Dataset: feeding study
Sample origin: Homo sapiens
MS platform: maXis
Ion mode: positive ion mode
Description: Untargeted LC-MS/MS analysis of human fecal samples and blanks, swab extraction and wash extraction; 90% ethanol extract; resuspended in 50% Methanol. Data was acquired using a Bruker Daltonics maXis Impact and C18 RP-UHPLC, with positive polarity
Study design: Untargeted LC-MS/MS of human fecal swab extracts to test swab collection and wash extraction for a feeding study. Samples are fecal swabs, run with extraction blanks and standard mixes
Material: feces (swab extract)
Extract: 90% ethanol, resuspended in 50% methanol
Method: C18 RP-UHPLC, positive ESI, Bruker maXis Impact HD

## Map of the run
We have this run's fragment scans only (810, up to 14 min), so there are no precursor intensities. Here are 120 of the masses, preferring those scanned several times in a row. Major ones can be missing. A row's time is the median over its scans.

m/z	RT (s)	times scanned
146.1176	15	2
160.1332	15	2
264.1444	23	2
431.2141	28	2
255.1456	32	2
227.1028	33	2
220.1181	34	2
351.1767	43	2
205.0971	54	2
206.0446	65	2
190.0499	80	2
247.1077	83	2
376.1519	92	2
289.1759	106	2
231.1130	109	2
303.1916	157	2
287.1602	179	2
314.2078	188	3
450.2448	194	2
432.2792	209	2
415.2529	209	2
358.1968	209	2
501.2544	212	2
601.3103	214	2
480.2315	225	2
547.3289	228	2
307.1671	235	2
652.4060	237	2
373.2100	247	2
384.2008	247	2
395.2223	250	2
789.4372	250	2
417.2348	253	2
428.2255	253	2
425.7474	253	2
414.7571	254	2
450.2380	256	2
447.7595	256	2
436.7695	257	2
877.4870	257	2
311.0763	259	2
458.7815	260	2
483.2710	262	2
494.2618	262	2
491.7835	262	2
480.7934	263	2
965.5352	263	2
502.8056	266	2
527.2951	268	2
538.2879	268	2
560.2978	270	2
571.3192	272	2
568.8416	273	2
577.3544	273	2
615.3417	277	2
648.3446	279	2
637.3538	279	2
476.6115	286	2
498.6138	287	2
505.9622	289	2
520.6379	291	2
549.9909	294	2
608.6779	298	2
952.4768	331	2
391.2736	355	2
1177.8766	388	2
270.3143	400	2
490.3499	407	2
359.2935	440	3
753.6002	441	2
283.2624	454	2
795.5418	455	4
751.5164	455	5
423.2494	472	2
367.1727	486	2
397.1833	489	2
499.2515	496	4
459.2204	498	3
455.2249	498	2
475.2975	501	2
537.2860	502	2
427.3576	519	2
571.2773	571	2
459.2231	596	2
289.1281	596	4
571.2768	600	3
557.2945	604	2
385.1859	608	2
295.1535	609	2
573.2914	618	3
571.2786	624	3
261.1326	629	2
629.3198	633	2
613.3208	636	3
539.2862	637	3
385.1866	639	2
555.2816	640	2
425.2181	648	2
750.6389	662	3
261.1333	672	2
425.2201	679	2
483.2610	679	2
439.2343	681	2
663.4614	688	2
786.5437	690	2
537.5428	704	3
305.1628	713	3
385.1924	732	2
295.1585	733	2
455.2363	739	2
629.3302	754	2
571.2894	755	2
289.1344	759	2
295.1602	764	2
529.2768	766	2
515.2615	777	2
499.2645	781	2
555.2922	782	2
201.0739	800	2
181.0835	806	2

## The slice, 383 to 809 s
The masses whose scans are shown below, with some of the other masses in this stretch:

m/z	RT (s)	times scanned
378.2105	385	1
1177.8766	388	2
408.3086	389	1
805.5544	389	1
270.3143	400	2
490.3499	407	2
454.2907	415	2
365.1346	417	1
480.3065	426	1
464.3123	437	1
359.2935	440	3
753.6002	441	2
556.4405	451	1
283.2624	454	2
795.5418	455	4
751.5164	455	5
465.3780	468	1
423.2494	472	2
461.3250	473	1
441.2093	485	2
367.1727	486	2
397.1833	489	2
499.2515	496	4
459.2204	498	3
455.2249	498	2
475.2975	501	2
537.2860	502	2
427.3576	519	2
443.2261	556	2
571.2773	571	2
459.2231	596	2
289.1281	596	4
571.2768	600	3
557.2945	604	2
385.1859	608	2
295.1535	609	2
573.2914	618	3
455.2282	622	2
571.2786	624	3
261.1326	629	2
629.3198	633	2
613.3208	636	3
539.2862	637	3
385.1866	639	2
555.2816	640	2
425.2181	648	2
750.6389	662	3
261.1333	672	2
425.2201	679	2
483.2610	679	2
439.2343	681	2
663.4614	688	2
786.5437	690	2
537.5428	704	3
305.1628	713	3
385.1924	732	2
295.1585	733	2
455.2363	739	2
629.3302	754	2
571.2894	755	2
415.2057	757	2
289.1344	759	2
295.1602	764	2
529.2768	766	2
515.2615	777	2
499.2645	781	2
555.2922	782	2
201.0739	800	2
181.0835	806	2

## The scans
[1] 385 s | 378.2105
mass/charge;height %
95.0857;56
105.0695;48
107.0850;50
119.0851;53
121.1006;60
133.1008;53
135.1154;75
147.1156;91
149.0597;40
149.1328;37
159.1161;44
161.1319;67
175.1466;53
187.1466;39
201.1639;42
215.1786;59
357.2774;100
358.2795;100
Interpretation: Best ion formula, uncertain: C17H32NO8+. The call may need more than this one scan. Estimated probability 0.60.
Peak assignments:
215.1786 = C16H23+
201.1639 = C15H21+
187.1466 = C14H19+
175.1466 = C13H19+
161.1319 = C12H17+
159.1161 = C12H15+
149.1328 = C11H17+
149.0597 = C9H9O2+
147.1156 = C11H15+
135.1154 = C10H15+
133.1008 = C10H13+
121.1006 = C9H13+
119.0851 = C9H11+
107.0850 = C8H11+
105.0695 = C8H9+
95.0857 = C7H11+

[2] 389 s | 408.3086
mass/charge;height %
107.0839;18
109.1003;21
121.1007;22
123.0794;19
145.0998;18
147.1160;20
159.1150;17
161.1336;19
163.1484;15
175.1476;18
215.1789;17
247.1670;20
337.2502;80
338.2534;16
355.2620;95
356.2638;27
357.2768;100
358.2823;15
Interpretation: Composition C24H42NO4+; not identified further. Estimated probability 0.98. Likely class: Steroids and steroid derivatives.
Peak assignments:
355.2620 = C24H35O2+ (loss of 2 H2O + NH3)
337.2502 = C24H33O+
247.1670 = C16H23O2+
215.1789 = C16H23+
175.1476 = C13H19+
163.1484 = C12H19+
161.1336 = C12H17+
159.1150 = C12H15+
147.1160 = C11H15+
145.0998 = C11H13+
123.0794 = C8H11O+
121.1007 = C9H13+
109.1003 = C8H13+
107.0839 = C8H11+
Possible structures (probability):
CC(CCC(=O)O)C1CCC2C3C(O)CC4CC(ON)CCC4(C)C3CCC12C as [M+H]+ (0.08)
7alpha-hydroxy-3-oxo-5beta-cholan-24-oate, CC(CCC(=O)O)C1CCC2C3C(O)CC4CC(=O)CCC4(C)C3CCC12C as [M+NH4]+ (0.05)
CC(CCC(=O)O)C1CCC2C3C(ON)CC4CC(O)CCC4(C)C3CCC12C as [M+H]+ (0.05)
something else (0.82)

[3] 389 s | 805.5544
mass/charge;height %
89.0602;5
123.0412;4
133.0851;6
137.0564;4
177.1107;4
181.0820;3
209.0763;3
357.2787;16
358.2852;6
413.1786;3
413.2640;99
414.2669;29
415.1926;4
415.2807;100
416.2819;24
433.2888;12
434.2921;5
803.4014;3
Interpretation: [M+Na]+ of C48H78O8; a weak lead is CC(CCC(=O)O)C1CCC2C3C(O)CC4CC(OC(=O)CCC(C)C5CCC6C7C(O)CC8CC(O)CCC8(C)C7CC(O)C56C)CCC4(C)C3CCC12C or something close to it. This ion alone may not settle the call. Estimated probability 0.50.
Peak assignments:
415.1926 = C27H27O4+

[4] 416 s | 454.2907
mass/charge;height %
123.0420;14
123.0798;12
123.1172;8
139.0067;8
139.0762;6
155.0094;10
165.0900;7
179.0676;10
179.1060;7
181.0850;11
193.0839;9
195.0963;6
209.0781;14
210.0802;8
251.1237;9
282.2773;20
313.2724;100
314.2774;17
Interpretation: Tentatively the lipid LPE 16:0 (C21H44NO7P, [M+H]+). Estimated probability 0.59.
Peak assignments:
313.2724 = C19H37O3+
282.2773 = C18H36NO+
209.0781 = C11H13O4+
193.0839 = C11H13O3+
181.0850 = C10H13O3+
179.1060 = C11H15O2+
165.0900 = C10H13O2+
155.0094 = C3H8O5P+
139.0762 = C8H11O2+
123.1172 = C9H15+
123.0798 = C8H11O+
123.0420 = C7H7O2+

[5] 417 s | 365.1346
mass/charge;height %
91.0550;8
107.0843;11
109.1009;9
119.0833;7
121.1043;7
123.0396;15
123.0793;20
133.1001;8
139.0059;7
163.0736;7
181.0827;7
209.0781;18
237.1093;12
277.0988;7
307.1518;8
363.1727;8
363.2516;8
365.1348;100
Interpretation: Best ion formula, uncertain: C20H22NaO5+. This scan alone may not settle the call. Estimated probability 0.74.
Peak assignments:
365.1348 = precursor
181.0827 = C8H14NaO3+
123.0396 = C5H8NaO2+
109.1009 = C8H13+
91.0550 = C7H7+

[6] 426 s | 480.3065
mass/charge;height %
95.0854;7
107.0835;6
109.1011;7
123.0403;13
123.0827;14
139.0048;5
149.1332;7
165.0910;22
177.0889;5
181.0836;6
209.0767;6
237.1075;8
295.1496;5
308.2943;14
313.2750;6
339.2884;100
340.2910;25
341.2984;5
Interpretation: Tentatively the lipid LPE 18:1 (C23H46NO7P, [M+H]+). Estimated probability 0.66.
Peak assignments:
339.2884 = C21H39O3+
313.2750 = C19H37O3+
308.2943 = C20H38NO+
181.0836 = C10H13O3+
177.0889 = C11H13O2+
165.0910 = C10H13O2+
149.1332 = C11H17+
109.1011 = C8H13+
107.0835 = C8H11+
95.0854 = C7H11+

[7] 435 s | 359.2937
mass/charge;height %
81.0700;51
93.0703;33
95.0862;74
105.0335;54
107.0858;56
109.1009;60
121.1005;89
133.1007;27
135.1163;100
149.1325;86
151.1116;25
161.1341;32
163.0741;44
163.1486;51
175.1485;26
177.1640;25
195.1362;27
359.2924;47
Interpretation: [M+H-H2O]+ of C24H40O3; probably Lithocholic acid, CC(CCC(=O)O)C1CCC2C3CCC4CC(O)CCC4(C)C3CCC12C or a near isomer. Estimated probability 0.81. Likely class: Steroids and steroid derivatives.
Peak assignments:
359.2924 = precursor
195.1362 = C12H19O2+
177.1640 = C13H21+
175.1485 = C13H19+
163.1486 = C12H19+
163.0741 = C10H11O2+
151.1116 = C10H15O+
149.1325 = C11H17+
135.1163 = C10H15+
133.1007 = C10H13+
121.1005 = C9H13+
109.1009 = C8H13+
107.0858 = C8H11+
105.0335 = C7H5O+
95.0862 = C7H11+
93.0703 = C7H9+
81.0700 = C6H9+
Possible structures for C24H40O3 [M+H-H2O]+ (probability):
Lithocholic acid, CC(CCC(=O)O)C1CCC2C3CCC4CC(O)CCC4(C)C3CCC12C (0.47)
CC(CCC(=O)O)C1CCC2C3CCC4CCCC(O)C4(C)C3CCC12C (0.04)
7alpha-Hydroxy-5beta-cholan-24-oic Acid, CC(CCC(=O)O)C1CCC2C3C(O)CC4CCCCC4(C)C3CCC12C (0.03)
something else (0.46)

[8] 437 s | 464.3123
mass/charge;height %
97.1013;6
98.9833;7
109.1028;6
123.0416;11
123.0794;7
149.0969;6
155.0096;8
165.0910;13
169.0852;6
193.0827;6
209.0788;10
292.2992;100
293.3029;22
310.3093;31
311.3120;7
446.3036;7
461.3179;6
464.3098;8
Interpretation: Likely the lipid LPE O-18:2 (C23H46NO6P, [M+H]+). Estimated probability 0.78.
Peak assignments:
464.3098 = precursor
446.3036 = C23H45NO5P+ (loss of H2O)
310.3093 = C20H40NO+
292.2992 = C20H38N+
169.0852 = C9H13O3+
165.0910 = C10H13O2+
155.0096 = C3H8O5P+
149.0969 = C10H13O+
123.0794 = C8H11O+
109.1028 = C8H13+
98.9833 = H4O4P+
97.1013 = C7H13+

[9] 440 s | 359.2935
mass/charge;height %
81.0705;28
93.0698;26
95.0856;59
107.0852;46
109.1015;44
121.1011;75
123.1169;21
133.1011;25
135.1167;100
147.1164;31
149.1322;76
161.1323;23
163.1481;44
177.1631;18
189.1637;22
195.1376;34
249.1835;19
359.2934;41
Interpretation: [M+H-H2O]+ of C24H40O3; probably Lithocholic acid, CC(CCC(=O)O)C1CCC2C3CCC4CC(O)CCC4(C)C3CCC12C or a near isomer. Estimated probability 0.82. Likely class: Steroids and steroid derivatives.
Peak assignments:
359.2934 = precursor
249.1835 = C16H25O2+
195.1376 = C12H19O2+
189.1637 = C14H21+
177.1631 = C13H21+
163.1481 = C12H19+
161.1323 = C12H17+
149.1322 = C11H17+
147.1164 = C11H15+
135.1167 = C10H15+
133.1011 = C10H13+
123.1169 = C9H15+
121.1011 = C9H13+
109.1015 = C8H13+
107.0852 = C8H11+
95.0856 = C7H11+
93.0698 = C7H9+
81.0705 = C6H9+
Possible structures for C24H40O3 [M+H-H2O]+ (probability):
Lithocholic acid, CC(CCC(=O)O)C1CCC2C3CCC4CC(O)CCC4(C)C3CCC12C (0.48)
CC(CCC(=O)O)C1CCC2C3CCC4CCCC(O)C4(C)C3CCC12C (0.04)
7alpha-Hydroxy-5beta-cholan-24-oic Acid, CC(CCC(=O)O)C1CCC2C3C(O)CC4CCCCC4(C)C3CCC12C (0.03)
something else (0.45)

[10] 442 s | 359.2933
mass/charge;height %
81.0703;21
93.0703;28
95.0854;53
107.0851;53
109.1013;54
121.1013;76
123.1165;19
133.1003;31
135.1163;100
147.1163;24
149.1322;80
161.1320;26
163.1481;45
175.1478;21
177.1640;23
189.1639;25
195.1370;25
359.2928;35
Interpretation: [M+H-H2O]+ of C24H40O3; probably Lithocholic acid, CC(CCC(=O)O)C1CCC2C3CCC4CC(O)CCC4(C)C3CCC12C or a near isomer. Estimated probability 0.82. Likely class: Steroids and steroid derivatives.
Peak assignments:
359.2928 = precursor
195.1370 = C12H19O2+
189.1639 = C14H21+
177.1640 = C13H21+
175.1478 = C13H19+
163.1481 = C12H19+
161.1320 = C12H17+
149.1322 = C11H17+
147.1163 = C11H15+
135.1163 = C10H15+
133.1003 = C10H13+
123.1165 = C9H15+
121.1013 = C9H13+
109.1013 = C8H13+
107.0851 = C8H11+
95.0854 = C7H11+
93.0703 = C7H9+
81.0703 = C6H9+
Possible structures for C24H40O3 [M+H-H2O]+ (probability):
Lithocholic acid, CC(CCC(=O)O)C1CCC2C3CCC4CC(O)CCC4(C)C3CCC12C (0.48)
CC(CCC(=O)O)C1CCC2C3CCC4CCCC(O)C4(C)C3CCC12C (0.04)
7alpha-Hydroxy-5beta-cholan-24-oic Acid, CC(CCC(=O)O)C1CCC2C3C(O)CC4CCCCC4(C)C3CCC12C (0.03)
something else (0.45)

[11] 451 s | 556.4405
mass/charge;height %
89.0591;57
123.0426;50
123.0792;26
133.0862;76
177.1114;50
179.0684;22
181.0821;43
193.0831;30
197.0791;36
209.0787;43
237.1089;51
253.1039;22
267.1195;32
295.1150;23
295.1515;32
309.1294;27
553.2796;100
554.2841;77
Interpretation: Best ion formula, uncertain: C28H62NO9+.

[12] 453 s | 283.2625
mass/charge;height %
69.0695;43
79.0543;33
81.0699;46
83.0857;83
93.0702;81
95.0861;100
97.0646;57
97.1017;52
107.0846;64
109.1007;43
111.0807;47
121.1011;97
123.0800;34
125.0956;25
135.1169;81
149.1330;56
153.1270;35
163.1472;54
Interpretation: C18H35O2+; most likely C18H34O2 as [M+H]+. No structure assigned. Estimated probability 0.84.
Peak assignments:
153.1270 = C10H17O+
149.1330 = C11H17+
135.1169 = C10H15+
125.0956 = C8H13O+
123.0800 = C8H11O+
121.1011 = C9H13+
111.0807 = C7H11O+
109.1007 = C8H13+
107.0846 = C8H11+
97.1017 = C7H13+
97.0646 = C6H9O+
95.0861 = C7H11+
93.0702 = C7H9+
83.0857 = C6H11+
81.0699 = C6H9+
79.0543 = C6H7+
69.0695 = C5H9+

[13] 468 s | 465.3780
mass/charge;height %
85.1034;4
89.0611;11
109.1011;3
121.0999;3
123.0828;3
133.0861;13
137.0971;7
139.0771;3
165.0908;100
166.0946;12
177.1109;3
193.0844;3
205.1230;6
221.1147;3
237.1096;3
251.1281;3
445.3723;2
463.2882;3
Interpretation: Best ion formula, uncertain: C25H53O7+. This scan alone may not settle the call. Estimated probability 0.70.
Peak assignments:
205.1230 = C13H17O2+
165.0908 = C10H13O2+
137.0971 = C9H13O+
Possible structures for C25H52O7 [M+H]+ (probability):
CCCCCCCCCCCCCOCCOCCOCCOCCOCCOCCO (0.31)
CC(C)CCCCCCCCCCOCCOCCOCCOCCOCCOCCO (0.03)
something else (0.66)

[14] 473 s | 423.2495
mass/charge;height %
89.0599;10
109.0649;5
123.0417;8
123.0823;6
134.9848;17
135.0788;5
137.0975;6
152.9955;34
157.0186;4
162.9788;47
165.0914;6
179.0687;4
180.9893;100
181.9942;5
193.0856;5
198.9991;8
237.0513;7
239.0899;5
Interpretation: [M+H]+ of C20H39O7P; best candidate, uncertain: dibutyl 2-dibutoxyphosphorylbutanedioate, CCCCOC(=O)CC(C(=O)OCCCC)P(=O)(OCCCC)OCCCC. This scan alone may not settle the call. Estimated probability 0.55.
Peak assignments:
237.0513 = C8H14O6P+
198.9991 = C4H8O7P+
193.0856 = C11H13O3+
180.9893 = C4H6O6P+
179.0687 = C10H11O3+
165.0914 = C10H13O2+
162.9788 = C4H4O5P+
152.9955 = C3H6O5P+
137.0975 = C9H13O+
135.0788 = C9H11O+
134.9848 = C3H4O4P+
109.0649 = C7H9O+
89.0599 = C4H9O2+
Possible structures for C20H39O7P [M+H]+ (probability):
dibutyl 2-dibutoxyphosphorylbutanedioate, CCCCOC(=O)CC(C(=O)OCCCC)P(=O)(OCCCC)OCCCC (0.55)
something else (0.45)

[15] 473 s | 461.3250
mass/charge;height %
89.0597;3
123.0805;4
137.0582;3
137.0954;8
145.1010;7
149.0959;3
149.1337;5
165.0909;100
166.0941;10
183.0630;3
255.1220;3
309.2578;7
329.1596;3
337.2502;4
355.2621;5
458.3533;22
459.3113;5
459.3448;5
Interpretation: Best ion formula, uncertain: C28H45O5+. Estimated probability 0.56.
Peak assignments:
355.2621 = C24H35O2+
309.2578 = C23H33+
165.0909 = C10H13O2+
149.1337 = C11H17+
145.1010 = C11H13+
137.0954 = C9H13O+
123.0805 = C8H11O+

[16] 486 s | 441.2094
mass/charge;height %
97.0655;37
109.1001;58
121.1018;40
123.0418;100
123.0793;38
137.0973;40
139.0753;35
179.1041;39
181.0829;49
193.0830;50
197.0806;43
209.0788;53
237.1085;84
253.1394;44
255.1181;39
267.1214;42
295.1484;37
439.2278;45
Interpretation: Best ion formula, uncertain: C20H34NaO9+. This scan alone may not settle the call. Estimated probability 0.79.
Peak assignments:
295.1484 = C14H24NaO5+
255.1181 = C11H20NaO5+
253.1394 = C12H22NaO4+
237.1085 = C11H18NaO4+
197.0806 = C10H13O4+
193.0830 = C9H14NaO3+
181.0829 = C8H14NaO3+
179.1041 = C9H16NaO2+
139.0753 = C8H11O2+
137.0973 = C9H13O+
123.0418 = C5H8NaO2+
121.1018 = C9H13+
97.0655 = C6H9O+

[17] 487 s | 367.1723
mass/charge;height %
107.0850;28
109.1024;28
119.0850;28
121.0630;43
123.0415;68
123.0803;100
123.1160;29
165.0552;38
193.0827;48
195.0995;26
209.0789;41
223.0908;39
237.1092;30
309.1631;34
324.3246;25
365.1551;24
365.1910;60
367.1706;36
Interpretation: [M+H]+ of C19H22N6S; best candidate, uncertain: COTI-2, S=C(NN=C1CCCc2cccnc21)N1CCN(c2ccccn2)CC1. Estimated probability 0.53.
Peak assignments:
367.1706 = precursor
123.1160 = C9H15+
119.0850 = C9H11+
109.1024 = C8H13+
107.0850 = C8H11+
Possible structures for C19H22N6S [M+H]+ (probability):
COTI-2, S=C(NN=C1CCCc2cccnc21)N1CCN(c2ccccn2)CC1 (0.53)
something else (0.47)

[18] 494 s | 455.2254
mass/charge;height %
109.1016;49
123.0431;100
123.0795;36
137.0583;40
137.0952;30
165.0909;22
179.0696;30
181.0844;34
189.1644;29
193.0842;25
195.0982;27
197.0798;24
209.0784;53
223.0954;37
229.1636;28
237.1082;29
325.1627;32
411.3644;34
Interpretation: C21H36NaO9+; most likely C21H36O9 as [M+Na]+. No structure assigned. This scan alone may not settle the call. Estimated probability 0.79.
Peak assignments:
237.1082 = C11H18NaO4+
195.0982 = C9H16NaO3+
189.1644 = C14H21+
165.0909 = C10H13O2+
109.1016 = C8H13+

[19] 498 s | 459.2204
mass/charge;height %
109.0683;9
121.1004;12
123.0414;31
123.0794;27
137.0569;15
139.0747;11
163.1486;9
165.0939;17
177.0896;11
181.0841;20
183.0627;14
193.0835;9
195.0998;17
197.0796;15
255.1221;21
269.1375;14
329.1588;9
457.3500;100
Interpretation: Likely magnesium adduct ion: MgC16H38N3O8Cl+. This scan alone may not settle the call. Estimated probability 0.69.

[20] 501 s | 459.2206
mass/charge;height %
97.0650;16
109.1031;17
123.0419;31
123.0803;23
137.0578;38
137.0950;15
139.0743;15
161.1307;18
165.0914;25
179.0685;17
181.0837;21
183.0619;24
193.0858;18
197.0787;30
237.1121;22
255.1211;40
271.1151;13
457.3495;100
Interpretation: Likely magnesium adduct ion: MgC16H38N3O8Cl+. This scan alone may not settle the call. Estimated probability 0.78.

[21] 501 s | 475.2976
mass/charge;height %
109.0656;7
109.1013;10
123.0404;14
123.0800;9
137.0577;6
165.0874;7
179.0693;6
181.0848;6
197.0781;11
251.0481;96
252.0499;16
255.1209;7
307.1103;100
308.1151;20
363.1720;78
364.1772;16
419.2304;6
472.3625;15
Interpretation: [M+H]+ of C28H43O4P; best candidate, uncertain: bis(2,4-ditert-butylphenyl) hydrogen phosphate, CC(C)(C)c1ccc(OP(=O)(O)Oc2ccc(C(C)(C)C)cc2C(C)(C)C)c(C(C)(C)C)c1. Estimated probability 0.67. Likely class: Organic phosphoric acids and derivatives.
Peak assignments:
419.2304 = C24H36O4P+ (loss of C4H8)
363.1720 = C20H28O4P+
307.1103 = C16H20O4P+
123.0800 = C8H11O+
109.1013 = C8H13+
109.0656 = C7H9O+
Possible structures for C28H43O4P [M+H]+ (probability):
bis(2,4-ditert-butylphenyl) hydrogen phosphate, CC(C)(C)c1ccc(OP(=O)(O)Oc2ccc(C(C)(C)C)cc2C(C)(C)C)c(C(C)(C)C)c1 (0.67)
something else (0.33)

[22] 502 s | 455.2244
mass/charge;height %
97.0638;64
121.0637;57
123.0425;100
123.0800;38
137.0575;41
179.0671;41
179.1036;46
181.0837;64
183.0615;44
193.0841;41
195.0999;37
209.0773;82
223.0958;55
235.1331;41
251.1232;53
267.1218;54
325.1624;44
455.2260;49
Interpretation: Best ion formula, uncertain: C21H36NaO9+. This scan alone may not settle the call. Estimated probability 0.69.
Peak assignments:
455.2260 = precursor
251.1232 = C12H20NaO4+
235.1331 = C14H19O3+
209.0773 = C9H14NaO4+
183.0615 = C7H12NaO4+
179.1036 = C9H16NaO2+
179.0671 = C8H12NaO3+
137.0575 = C6H10NaO2+
123.0800 = C8H11O+

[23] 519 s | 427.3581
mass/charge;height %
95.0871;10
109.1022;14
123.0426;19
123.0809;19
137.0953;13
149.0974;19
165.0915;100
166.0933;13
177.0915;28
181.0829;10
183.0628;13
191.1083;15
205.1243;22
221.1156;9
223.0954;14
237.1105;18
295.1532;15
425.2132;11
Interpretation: Best ion formula, uncertain: C29H47O2+. Estimated probability 0.84.
Peak assignments:
205.1243 = C13H17O2+
191.1083 = C12H15O2+
177.0915 = C11H13O2+
165.0915 = C10H13O2+
149.0974 = C10H13O+
137.0953 = C9H13O+
123.0809 = C8H11O+
123.0426 = C7H7O2+
109.1022 = C8H13+
95.0871 = C7H11+
Possible structures for C29H46O2 [M+H]+ (probability):
CC(C)=CCCC(C)=CCCC(C)CCCC1(C)CCc2c(C)c(O)c(C)c(C)c2O1 (0.15)
Cc1c(C)c2c(c(C)c1O)CCC(C)(CCCC(C)CC=CC(C)C=CCC(C)C)O2 (0.09)
CC(C)=CCCC(C)CCCC(C)=CCCC1(C)CCc2c(C)c(O)c(C)c(C)c2O1 (in silico) (0.03)
something else (0.73)

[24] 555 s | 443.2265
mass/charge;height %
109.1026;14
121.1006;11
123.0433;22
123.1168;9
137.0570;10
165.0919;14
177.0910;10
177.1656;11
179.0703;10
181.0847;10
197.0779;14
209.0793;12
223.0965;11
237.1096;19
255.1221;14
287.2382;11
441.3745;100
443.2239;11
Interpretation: Best ion formula, uncertain: C20H36NaO9+. This scan alone may not settle the call. Estimated probability 0.63.
Peak assignments:
443.2239 = precursor
223.0965 = C12H15O4+
197.0779 = C8H14NaO4+
179.0703 = C10H11O3+
177.0910 = C11H13O2+
165.0919 = C10H13O2+
137.0570 = C6H10NaO2+
123.1168 = C9H15+
121.1006 = C9H13+
109.1026 = C8H13+

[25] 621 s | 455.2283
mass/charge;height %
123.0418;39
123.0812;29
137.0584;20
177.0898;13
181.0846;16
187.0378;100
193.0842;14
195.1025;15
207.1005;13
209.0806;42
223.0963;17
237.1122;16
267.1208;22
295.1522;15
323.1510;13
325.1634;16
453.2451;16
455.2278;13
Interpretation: Best ion formula, uncertain: C21H36NaO9+. This scan alone may not settle the call. Estimated probability 0.74.
Peak assignments:
455.2278 = precursor
237.1122 = C13H17O4+
223.0963 = C12H15O4+
209.0806 = C11H13O4+
195.1025 = C11H15O3+
123.0812 = C8H11O+
123.0418 = C5H8NaO2+

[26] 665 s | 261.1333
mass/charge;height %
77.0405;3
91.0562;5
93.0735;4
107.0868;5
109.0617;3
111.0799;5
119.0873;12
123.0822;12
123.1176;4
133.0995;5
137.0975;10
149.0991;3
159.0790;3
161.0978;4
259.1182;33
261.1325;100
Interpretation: Best ion formula, uncertain: C12H21O6+. This scan alone may not settle the call.

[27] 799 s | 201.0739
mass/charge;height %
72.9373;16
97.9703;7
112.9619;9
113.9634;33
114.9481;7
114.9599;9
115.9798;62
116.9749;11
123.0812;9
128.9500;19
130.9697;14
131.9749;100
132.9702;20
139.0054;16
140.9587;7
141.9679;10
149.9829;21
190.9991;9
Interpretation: Likely inorganic or metal-containing ion. Estimated probability 0.80.

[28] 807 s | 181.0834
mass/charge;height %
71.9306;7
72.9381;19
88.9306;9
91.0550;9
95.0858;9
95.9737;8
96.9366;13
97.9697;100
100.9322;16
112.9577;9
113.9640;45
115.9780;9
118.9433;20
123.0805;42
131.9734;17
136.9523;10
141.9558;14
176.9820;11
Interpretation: Likely inorganic or metal-containing ion. Estimated probability 0.80.

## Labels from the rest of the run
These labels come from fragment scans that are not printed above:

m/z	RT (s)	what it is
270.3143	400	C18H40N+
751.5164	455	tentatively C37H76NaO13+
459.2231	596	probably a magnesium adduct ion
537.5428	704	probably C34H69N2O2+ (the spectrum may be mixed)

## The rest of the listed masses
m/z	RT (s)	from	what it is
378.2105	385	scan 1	tentatively C17H32NO8+
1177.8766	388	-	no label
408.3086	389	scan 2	C24H42NO4+
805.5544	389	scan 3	tentatively CC(CCC(=O)O)C1CCC2C3C(O)CC4CC(OC(=O)CCC(C)C5CCC6C7C(O)CC8CC(O)CCC8(C)C7CC(O)C56C)CCC4(C)C3CCC12C or an isomer, C48H78O8 [M+Na]+
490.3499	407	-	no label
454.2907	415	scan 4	tentatively LPE 16:0, C21H44NO7P [M+H]+
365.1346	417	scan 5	tentatively C20H22NaO5+
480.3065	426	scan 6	tentatively LPE 18:1, C23H46NO7P [M+H]+
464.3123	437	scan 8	likely LPE O-18:2, C23H46NO6P [M+H]+
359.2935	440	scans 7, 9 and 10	likely Lithocholic acid or an isomer, C24H40O3 [M+H-H2O]+
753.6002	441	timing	probably [2M+H]+ of the molecule that gives 359.2935 (likely Lithocholic acid or an isomer)
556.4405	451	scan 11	tentatively C28H62NO9+
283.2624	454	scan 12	probably C18H34O2 [M+H]+
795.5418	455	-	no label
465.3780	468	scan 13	tentatively C25H53O7+
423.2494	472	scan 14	tentatively dibutyl 2-dibutoxyphosphorylbutanedioate, C20H39O7P [M+H]+, usually a lab contaminant
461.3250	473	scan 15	tentatively C28H45O5+
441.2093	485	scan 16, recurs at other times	tentatively C20H34NaO9+ (perhaps background, or a peak's tail)
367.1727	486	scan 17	tentatively COTI-2, C19H22N6S [M+H]+
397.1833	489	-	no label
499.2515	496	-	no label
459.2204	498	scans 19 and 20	probably a magnesium adduct ion
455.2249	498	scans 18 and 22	probably C21H36O9 [M+Na]+
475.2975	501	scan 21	tentatively bis(2,4-ditert-butylphenyl) hydrogen phosphate, C28H43O4P [M+H]+, usually a lab contaminant
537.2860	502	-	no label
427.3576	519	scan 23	tentatively C29H47O2+
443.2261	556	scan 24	tentatively C20H36NaO9+
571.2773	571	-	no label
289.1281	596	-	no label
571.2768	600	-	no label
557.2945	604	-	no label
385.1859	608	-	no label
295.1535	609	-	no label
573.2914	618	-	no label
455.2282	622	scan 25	tentatively C21H36NaO9+
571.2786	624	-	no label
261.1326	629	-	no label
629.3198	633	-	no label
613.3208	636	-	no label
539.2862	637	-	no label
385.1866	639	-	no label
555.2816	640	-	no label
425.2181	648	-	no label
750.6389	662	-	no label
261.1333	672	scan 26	tentatively C12H21O6+
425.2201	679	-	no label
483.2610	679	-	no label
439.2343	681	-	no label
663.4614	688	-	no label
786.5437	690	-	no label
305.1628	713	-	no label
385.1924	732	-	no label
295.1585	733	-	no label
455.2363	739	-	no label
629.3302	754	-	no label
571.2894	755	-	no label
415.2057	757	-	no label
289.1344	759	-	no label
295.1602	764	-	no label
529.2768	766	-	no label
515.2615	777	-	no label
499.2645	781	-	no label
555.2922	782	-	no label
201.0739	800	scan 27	probably an inorganic or metal-containing ion
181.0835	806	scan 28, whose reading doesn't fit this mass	no label

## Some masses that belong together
- At 440 s, 2 masses probably come from one molecule, likely Lithocholic acid or an isomer (C24H40O3): 359.2935 [M+H-H2O]+ and 753.6002 [2M+H]+.